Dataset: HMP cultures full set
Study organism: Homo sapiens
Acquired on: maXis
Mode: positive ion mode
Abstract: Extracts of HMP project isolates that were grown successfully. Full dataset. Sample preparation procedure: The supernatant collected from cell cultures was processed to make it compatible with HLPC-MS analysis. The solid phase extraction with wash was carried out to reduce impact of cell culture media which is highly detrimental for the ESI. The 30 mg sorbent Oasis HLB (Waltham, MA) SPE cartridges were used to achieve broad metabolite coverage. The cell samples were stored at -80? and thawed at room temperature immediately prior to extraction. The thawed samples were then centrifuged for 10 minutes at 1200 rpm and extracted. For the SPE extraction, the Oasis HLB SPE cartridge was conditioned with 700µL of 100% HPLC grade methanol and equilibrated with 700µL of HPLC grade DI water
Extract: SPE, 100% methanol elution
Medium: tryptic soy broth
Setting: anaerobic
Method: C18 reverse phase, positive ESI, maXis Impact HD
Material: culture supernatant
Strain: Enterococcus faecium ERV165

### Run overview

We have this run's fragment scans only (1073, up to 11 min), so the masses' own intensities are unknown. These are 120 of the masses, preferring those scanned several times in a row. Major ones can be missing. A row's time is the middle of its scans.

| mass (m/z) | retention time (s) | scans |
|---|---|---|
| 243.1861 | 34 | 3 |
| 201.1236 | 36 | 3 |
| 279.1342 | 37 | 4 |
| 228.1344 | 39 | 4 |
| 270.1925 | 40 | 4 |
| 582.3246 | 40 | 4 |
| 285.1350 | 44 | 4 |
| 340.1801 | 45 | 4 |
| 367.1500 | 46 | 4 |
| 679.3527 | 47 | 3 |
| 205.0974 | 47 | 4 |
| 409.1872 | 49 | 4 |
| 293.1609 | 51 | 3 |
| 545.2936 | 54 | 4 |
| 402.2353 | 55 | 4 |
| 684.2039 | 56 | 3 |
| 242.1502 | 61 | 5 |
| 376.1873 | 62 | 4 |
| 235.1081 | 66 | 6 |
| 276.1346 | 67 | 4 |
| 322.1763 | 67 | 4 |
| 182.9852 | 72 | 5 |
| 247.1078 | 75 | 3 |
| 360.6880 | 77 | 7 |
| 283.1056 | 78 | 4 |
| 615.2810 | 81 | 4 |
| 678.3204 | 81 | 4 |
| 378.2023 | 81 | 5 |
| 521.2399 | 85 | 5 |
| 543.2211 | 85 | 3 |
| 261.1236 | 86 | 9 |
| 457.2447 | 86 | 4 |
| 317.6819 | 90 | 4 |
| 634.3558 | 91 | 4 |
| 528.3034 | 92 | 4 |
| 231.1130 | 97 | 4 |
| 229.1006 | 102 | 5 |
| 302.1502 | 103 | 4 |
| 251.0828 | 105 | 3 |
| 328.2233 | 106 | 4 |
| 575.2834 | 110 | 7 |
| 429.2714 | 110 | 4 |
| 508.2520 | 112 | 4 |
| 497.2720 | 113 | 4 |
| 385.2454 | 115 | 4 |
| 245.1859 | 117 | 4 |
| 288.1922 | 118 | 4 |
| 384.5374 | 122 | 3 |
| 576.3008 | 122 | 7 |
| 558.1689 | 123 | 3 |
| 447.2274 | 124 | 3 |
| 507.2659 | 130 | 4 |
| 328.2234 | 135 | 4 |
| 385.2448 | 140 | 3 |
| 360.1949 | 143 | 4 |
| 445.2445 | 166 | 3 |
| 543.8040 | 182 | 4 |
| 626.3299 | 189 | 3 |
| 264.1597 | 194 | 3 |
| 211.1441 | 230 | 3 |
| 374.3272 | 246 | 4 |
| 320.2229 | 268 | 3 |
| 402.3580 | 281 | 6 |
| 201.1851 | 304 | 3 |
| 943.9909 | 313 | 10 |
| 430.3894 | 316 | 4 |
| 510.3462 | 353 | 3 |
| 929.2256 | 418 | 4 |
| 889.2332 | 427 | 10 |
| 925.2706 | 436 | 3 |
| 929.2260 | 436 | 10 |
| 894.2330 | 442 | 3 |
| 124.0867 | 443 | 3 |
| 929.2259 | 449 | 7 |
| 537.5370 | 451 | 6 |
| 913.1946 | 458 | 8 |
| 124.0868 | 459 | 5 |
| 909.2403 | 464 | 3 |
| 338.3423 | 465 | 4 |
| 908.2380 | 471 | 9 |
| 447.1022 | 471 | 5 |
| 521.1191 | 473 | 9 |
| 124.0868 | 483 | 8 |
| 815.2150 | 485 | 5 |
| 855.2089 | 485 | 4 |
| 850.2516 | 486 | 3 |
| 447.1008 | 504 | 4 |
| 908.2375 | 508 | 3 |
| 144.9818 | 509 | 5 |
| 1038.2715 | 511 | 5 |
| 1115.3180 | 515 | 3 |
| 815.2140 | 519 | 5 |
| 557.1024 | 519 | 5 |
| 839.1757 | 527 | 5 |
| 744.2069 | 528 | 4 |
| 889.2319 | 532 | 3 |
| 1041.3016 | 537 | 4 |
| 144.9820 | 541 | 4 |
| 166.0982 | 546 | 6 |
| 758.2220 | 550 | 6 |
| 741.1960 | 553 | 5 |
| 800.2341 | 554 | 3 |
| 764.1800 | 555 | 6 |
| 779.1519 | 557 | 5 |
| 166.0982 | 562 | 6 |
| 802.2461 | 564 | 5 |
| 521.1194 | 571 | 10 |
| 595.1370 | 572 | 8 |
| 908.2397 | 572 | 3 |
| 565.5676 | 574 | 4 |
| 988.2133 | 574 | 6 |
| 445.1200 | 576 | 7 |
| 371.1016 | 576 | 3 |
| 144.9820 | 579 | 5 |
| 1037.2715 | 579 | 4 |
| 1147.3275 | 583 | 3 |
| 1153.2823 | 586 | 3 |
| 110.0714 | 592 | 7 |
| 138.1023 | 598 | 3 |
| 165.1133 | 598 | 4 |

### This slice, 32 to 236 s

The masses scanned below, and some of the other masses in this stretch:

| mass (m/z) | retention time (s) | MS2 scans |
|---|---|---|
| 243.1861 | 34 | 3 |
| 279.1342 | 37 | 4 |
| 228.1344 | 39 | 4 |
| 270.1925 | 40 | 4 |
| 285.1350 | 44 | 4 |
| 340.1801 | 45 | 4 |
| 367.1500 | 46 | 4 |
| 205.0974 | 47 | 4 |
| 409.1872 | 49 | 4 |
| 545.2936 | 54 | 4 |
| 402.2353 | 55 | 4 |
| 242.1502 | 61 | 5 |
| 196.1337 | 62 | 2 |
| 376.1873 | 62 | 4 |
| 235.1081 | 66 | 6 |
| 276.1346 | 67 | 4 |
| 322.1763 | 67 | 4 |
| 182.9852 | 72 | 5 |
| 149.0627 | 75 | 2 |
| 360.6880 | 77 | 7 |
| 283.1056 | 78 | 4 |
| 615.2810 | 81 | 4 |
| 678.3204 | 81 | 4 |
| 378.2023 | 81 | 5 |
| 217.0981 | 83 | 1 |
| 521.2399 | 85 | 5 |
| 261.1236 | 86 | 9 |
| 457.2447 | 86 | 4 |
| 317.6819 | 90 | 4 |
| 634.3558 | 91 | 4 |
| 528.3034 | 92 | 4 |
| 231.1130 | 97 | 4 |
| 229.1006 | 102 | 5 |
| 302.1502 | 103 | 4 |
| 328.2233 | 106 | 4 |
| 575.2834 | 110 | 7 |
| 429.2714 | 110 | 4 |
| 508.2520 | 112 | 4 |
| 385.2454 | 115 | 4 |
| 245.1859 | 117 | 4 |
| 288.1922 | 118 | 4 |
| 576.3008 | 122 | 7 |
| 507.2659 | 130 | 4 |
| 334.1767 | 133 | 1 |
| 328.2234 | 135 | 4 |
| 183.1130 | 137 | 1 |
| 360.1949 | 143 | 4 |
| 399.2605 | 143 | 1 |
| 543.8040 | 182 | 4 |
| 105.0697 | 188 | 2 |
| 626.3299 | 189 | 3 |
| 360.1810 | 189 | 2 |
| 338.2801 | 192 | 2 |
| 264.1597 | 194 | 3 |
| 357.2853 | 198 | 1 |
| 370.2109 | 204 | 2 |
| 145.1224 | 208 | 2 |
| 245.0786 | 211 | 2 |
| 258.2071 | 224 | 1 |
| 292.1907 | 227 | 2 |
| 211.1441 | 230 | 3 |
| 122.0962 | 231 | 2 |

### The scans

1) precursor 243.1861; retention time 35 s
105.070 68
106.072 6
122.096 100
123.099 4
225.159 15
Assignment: Peaks explained: 122.096 C8H12N+, 105.070 C8H9+. Ion formula C16H23N2+; adduct and structure open. Class: Benzene and substituted derivatives.

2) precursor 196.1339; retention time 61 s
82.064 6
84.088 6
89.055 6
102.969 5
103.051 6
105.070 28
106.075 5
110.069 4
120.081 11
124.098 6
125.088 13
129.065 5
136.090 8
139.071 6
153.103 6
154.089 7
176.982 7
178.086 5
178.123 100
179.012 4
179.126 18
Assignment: Assigned ions: 178.123 C11H16NO+, 105.070 C8H9+. Ion formula C11H18NO2+; adduct and structure open.

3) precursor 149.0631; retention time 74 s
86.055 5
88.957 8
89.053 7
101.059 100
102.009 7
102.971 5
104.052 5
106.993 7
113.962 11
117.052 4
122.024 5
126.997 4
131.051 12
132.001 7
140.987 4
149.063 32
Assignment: Ion C6H13O2S+, likely [M+H]+ of C6H12O2S; structure open.
Chance of each structure for C6H12O2S [M+H]+: CCOC(=O)CCSC (0.22) | S-methyl 4-hydroxypentanethioate, CSC(=O)CCC(C)O (0.07) | S-methyl 3-hydroxypentanethioate, CCC(O)CC(=O)SC (0.07) | other (0.64)

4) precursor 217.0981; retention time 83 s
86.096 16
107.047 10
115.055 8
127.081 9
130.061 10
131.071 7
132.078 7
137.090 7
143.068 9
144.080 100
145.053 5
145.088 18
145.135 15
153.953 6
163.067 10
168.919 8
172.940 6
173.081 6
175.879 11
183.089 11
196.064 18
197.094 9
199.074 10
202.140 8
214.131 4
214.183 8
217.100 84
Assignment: Tentative formulas, best first: C12H13N2O2+, score 0.22. Low-mass fragments fit 144.080 C10H10N+, 115.055 C9H7+.

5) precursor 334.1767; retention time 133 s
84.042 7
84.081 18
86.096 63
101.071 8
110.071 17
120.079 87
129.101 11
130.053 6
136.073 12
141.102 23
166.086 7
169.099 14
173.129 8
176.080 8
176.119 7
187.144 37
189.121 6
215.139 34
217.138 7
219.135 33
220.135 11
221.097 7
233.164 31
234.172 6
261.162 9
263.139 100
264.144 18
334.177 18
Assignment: Peaks explained: 263.139 C14H19N2O3+, 120.079 C8H10N+. Ion C17H24N3O4+, likely [M+H]+ of C17H23N3O4; structure open.
Chance of each structure for C17H23N3O4 [M+H]+: Ala-Pro-Phe, CC(N)C(=O)N1CCCC1C(=O)NC(Cc1ccccc1)C(=O)O (0.11) | Ala-Phe-Pro, CC(N)C(=O)NC(Cc1ccccc1)C(=O)N1CCCC1C(=O)O (0.03) | other (0.86)

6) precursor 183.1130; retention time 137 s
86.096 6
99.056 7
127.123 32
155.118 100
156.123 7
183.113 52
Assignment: Fragments: 155.118 C8H15N2O+, 127.123 C7H15N2+. Ion formula C9H15N2O2+; adduct and structure open. May be an in-source fragment.

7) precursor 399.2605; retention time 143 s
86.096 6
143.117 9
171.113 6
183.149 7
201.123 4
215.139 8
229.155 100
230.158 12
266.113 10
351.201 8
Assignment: Ion C19H35N4O5+, likely [M+H]+ of C19H34N4O5; structure open. Class: Polypeptides.
Chance of each structure for C19H34N4O5 [M+H]+: CCC(C)C(NC(=O)C1CCCN1C(=O)C(NC(=O)C(C)N)C(C)C)C(=O)O (0.10) | other (0.90)

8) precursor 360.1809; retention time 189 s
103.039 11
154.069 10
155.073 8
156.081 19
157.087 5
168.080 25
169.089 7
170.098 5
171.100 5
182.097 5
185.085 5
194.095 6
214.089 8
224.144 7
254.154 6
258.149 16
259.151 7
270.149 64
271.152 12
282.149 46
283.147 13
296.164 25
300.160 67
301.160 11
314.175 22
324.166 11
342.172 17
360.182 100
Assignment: Peaks explained: 314.175 C19H24NO3+, 300.160 C18H22NO3+, 296.164 C19H22NO2+, 282.149 C18H20NO2+, 270.149 C17H20NO2+, 168.080 C12H10N+. Ion C20H26NO5+, likely [M+H]+ of C20H25NO5; structure open.

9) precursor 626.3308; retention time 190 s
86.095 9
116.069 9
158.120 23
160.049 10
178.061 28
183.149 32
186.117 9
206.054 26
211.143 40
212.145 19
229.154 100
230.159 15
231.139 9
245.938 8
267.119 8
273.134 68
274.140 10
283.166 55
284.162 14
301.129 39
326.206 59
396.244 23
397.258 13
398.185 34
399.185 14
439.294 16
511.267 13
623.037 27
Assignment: Ion C31H44N7O7+, likely [M+H]+ of C31H43N7O7; structure open. A better scan would help confirm this.

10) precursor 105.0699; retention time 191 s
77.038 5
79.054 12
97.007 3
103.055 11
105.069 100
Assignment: Assigned product ions: 79.054 C6H7+, 77.038 C6H5+. Ion formula C8H9+; adduct and structure open.

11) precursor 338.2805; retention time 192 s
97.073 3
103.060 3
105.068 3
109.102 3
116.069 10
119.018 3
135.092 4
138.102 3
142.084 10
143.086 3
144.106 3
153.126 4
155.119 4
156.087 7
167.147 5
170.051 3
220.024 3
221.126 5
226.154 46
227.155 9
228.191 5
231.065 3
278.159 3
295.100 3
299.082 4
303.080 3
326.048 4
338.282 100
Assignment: Tentative formulas, best first: C19H36N3O2+, score 0.09. Low-mass fragments fit 116.069 C5H10NO2+, 109.102 C8H13+.

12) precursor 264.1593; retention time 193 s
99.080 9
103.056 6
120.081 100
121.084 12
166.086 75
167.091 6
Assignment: Ion C15H22NO3+, likely [M+H]+ of C15H21NO3; structure open. Class: Carboxylic acids and derivatives. A better scan would help confirm this.
Chance of each structure for C15H21NO3 [M+H]+: Phe-C6:0, CCCCCC(=O)NC(Cc1ccccc1)C(=O)O (0.19) | 2-(4-methylpentanoylamino)-3-phenylpropanoic acid, CC(C)CCC(=O)NC(Cc1ccccc1)C(=O)O (0.12) | other (0.69)

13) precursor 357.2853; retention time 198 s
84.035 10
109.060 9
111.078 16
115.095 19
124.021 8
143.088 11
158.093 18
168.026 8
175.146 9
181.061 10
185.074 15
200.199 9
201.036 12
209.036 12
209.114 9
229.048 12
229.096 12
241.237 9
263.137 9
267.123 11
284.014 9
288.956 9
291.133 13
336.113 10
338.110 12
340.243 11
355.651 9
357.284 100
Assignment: Best ion formula, uncertain: C18H37N4O3+. A better scan would help confirm this.

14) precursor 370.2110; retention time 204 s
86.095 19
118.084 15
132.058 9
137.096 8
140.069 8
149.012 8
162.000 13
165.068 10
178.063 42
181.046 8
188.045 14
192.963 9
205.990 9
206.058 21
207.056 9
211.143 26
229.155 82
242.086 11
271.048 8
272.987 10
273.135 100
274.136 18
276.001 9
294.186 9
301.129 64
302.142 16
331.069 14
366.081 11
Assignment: Low-mass fragments fit 137.096 C9H13O+, 86.095 C5H12N+.

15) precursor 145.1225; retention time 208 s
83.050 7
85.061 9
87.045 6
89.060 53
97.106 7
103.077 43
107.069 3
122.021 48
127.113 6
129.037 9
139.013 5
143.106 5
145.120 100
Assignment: Ion formula C8H17O2+; adduct and structure open. A better scan would help confirm this.

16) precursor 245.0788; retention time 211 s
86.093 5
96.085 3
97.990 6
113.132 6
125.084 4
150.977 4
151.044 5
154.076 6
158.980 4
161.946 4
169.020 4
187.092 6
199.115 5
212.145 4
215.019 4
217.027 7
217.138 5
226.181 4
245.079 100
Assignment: Best ion formula, uncertain: C12H14NaO4+. A better scan would help confirm this.

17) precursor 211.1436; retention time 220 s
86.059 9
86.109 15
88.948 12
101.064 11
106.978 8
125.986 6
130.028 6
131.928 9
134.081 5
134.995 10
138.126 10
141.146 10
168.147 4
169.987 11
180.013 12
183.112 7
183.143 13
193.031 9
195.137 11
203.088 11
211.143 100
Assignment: Fragments: 183.112 C9H15N2O2+, 86.059 C4H8NO+. Best ion formula, uncertain: C11H19N2O2+.

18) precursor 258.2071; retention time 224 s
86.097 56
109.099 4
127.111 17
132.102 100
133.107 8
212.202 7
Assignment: Ion C14H28NO3+, likely [M+H]+ of C14H27NO3; structure open. Class: Carboxylic acids and derivatives.
Chance of each structure for C14H27NO3 [M+H]+: Leu-C8:0, CCCCCCCC(=O)NC(CC(C)C)C(=O)O (0.14) | 3-methyl-2-(octanoylamino)pentanoic acid, CCCCCCCC(=O)NC(C(=O)O)C(C)CC (in silico) (0.06) | other (0.80)

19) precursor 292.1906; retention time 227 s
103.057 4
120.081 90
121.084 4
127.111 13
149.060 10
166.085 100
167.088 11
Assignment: Peaks explained: 166.085 C9H12NO2+, 120.081 C8H10N+. Tentatively Phe-C8:0, CCCCCCCC(=O)NC(Cc1ccccc1)C(=O)O (C17H25NO3, [M+H]+). Class: Carboxylic acids and derivatives.
Chance of each structure for C17H25NO3 [M+H]+: Phe-C8:0, CCCCCCCC(=O)NC(Cc1ccccc1)C(=O)O (0.69) | other (0.31)

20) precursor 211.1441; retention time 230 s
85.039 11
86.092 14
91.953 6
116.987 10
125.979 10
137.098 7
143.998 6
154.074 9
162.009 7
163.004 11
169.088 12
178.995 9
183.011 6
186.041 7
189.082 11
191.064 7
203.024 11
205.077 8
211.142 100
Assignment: Best ion formula, uncertain: C11H19N2O2+.

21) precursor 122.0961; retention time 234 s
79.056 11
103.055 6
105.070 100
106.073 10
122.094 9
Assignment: Best ion formula, uncertain: C8H12N+. A better scan would help confirm this.

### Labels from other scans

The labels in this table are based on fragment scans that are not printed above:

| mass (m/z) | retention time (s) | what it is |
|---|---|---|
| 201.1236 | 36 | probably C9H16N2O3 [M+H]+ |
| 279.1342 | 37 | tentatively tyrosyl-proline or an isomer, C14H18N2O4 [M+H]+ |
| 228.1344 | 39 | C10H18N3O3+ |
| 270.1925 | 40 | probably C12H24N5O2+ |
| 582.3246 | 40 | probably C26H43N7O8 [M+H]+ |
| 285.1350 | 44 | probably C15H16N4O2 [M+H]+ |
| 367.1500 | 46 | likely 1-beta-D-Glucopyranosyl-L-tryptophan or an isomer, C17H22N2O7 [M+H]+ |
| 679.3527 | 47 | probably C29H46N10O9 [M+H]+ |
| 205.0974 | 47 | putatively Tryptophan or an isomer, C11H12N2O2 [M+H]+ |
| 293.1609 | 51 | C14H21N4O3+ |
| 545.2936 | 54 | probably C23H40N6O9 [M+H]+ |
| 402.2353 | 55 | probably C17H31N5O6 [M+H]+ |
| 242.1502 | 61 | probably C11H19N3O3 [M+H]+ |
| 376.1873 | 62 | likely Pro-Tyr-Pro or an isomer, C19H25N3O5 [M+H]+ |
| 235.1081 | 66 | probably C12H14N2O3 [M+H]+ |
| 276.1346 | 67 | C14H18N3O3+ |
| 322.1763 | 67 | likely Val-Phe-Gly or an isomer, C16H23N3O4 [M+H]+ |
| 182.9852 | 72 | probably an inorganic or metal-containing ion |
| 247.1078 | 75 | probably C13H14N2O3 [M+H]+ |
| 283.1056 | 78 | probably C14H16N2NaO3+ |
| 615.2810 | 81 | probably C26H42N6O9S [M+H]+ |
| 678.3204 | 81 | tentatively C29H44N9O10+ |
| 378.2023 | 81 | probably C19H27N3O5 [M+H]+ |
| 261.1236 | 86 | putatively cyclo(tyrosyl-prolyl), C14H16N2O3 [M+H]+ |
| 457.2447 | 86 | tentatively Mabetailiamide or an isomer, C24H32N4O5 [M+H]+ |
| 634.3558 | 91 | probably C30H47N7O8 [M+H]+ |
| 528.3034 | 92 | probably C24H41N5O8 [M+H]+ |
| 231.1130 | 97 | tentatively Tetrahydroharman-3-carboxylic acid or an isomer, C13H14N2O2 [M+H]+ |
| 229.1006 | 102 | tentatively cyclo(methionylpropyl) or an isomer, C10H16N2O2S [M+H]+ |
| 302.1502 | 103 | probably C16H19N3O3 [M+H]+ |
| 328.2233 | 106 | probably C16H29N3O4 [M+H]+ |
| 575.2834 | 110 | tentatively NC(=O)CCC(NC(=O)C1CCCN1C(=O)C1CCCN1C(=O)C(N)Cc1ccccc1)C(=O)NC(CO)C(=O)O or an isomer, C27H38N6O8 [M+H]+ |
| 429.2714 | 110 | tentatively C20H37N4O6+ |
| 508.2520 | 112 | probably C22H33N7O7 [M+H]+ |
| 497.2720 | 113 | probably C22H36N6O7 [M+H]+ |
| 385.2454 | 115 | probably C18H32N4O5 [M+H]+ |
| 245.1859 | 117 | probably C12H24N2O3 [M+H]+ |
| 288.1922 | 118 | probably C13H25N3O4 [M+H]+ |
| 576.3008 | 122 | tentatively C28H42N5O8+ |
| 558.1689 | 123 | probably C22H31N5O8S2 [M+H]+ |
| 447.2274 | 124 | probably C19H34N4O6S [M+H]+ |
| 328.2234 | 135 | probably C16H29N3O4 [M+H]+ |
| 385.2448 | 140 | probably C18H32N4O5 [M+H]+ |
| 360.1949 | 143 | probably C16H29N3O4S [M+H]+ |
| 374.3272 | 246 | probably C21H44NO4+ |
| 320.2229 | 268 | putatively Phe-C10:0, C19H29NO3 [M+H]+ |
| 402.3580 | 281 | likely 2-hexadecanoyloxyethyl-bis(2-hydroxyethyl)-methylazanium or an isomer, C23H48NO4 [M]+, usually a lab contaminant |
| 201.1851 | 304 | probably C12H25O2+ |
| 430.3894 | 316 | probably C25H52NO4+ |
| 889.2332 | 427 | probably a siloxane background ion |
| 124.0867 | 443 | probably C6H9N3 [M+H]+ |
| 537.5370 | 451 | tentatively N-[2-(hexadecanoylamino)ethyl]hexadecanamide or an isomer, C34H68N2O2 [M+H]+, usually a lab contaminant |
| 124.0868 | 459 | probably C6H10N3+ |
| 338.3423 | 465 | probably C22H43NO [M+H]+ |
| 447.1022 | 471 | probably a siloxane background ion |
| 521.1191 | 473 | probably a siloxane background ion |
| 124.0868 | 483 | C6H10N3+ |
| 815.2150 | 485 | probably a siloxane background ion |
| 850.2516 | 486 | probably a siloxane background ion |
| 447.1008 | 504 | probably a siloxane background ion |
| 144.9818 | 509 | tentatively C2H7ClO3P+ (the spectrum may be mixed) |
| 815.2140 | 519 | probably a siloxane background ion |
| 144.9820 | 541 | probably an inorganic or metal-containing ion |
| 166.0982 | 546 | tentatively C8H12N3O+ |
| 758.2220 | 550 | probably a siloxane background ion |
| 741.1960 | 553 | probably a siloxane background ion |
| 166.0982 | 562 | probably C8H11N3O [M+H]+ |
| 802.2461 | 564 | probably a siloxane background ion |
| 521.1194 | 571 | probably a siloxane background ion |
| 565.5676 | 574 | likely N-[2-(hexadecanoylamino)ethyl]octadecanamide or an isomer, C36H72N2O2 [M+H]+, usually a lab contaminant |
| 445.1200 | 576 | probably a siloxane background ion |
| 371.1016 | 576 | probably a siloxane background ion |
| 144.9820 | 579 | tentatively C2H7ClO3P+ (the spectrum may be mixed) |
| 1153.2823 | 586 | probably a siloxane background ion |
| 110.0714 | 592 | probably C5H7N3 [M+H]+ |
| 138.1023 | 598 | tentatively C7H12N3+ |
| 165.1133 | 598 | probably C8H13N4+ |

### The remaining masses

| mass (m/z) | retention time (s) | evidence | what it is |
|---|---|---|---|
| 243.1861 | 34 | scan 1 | C16H23N2+ |
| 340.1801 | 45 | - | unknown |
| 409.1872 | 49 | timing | probably [2M+H]+ of the molecule that gives 205.0974 (putatively Tryptophan or an isomer) |
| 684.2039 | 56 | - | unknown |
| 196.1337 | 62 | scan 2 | C11H18NO2+ |
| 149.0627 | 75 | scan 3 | probably C6H12O2S [M+H]+ |
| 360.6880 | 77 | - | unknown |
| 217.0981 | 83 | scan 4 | unknown |
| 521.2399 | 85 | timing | probably [2M+H]+ of the molecule that gives 261.1236 (putatively cyclo(tyrosyl-prolyl)) |
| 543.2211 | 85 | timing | probably [2M+Na]+ of the molecule that gives 261.1236 (putatively cyclo(tyrosyl-prolyl)) |
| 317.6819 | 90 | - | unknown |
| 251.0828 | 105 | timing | probably [M+Na]+ of the molecule that gives 229.1006 (tentatively cyclo(methionylpropyl) or an isomer) |
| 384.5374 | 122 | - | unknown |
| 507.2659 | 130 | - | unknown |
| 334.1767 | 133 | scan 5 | probably C17H23N3O4 [M+H]+ |
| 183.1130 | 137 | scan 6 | C9H15N2O2+ |
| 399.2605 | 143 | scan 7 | probably C19H34N4O5 [M+H]+ |
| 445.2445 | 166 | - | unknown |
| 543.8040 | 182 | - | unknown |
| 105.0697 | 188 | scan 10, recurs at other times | C8H9+ (perhaps background, or a peak's tail) |
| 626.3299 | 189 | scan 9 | probably C31H43N7O7 [M+H]+ |
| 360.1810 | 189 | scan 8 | probably C20H25NO5 [M+H]+ |
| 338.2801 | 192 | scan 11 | unknown |
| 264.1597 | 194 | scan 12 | probably C15H21NO3 [M+H]+ |
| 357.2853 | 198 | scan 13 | tentatively C18H37N4O3+ |
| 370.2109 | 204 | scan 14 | unknown |
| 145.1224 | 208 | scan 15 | probably C8H17O2+ |
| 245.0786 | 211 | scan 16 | tentatively C12H14NaO4+ |
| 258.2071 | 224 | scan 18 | probably C14H27NO3 [M+H]+ |
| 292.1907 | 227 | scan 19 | tentatively Phe-C8:0, C17H25NO3 [M+H]+ |
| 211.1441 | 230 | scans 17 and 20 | tentatively C11H19N2O2+ |
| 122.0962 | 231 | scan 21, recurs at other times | tentatively C8H12N+ (perhaps background, or a peak's tail) |
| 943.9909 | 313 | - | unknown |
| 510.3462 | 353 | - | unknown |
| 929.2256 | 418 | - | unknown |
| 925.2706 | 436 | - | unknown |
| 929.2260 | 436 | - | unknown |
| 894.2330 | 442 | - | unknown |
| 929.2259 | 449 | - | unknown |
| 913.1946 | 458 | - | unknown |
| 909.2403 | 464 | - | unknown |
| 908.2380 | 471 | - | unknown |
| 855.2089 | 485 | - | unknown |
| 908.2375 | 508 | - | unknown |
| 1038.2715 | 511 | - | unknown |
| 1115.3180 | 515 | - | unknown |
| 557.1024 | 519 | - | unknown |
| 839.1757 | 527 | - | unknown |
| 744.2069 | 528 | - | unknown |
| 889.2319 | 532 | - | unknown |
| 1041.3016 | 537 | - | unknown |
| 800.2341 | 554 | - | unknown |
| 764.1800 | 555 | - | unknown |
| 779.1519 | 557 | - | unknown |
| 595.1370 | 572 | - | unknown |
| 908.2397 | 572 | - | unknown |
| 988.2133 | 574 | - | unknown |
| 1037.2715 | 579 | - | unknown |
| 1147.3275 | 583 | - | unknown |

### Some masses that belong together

- At 47 s, 2 masses probably come from one molecule, putatively Tryptophan or an isomer (C11H12N2O2): 205.0974 [M+H]+ and 409.1872 [2M+H]+.
- At 86 s, 3 masses probably come from one molecule, putatively cyclo(tyrosyl-prolyl) (C14H16N2O3): 261.1236 [M+H]+, 521.2399 [2M+H]+ and 543.2211 [2M+Na]+.
- At 102 s, 2 masses probably come from one molecule, tentatively cyclo(methionylpropyl) or an isomer (C10H16N2O2S): 229.1006 [M+H]+ and 251.0828 [M+Na]+.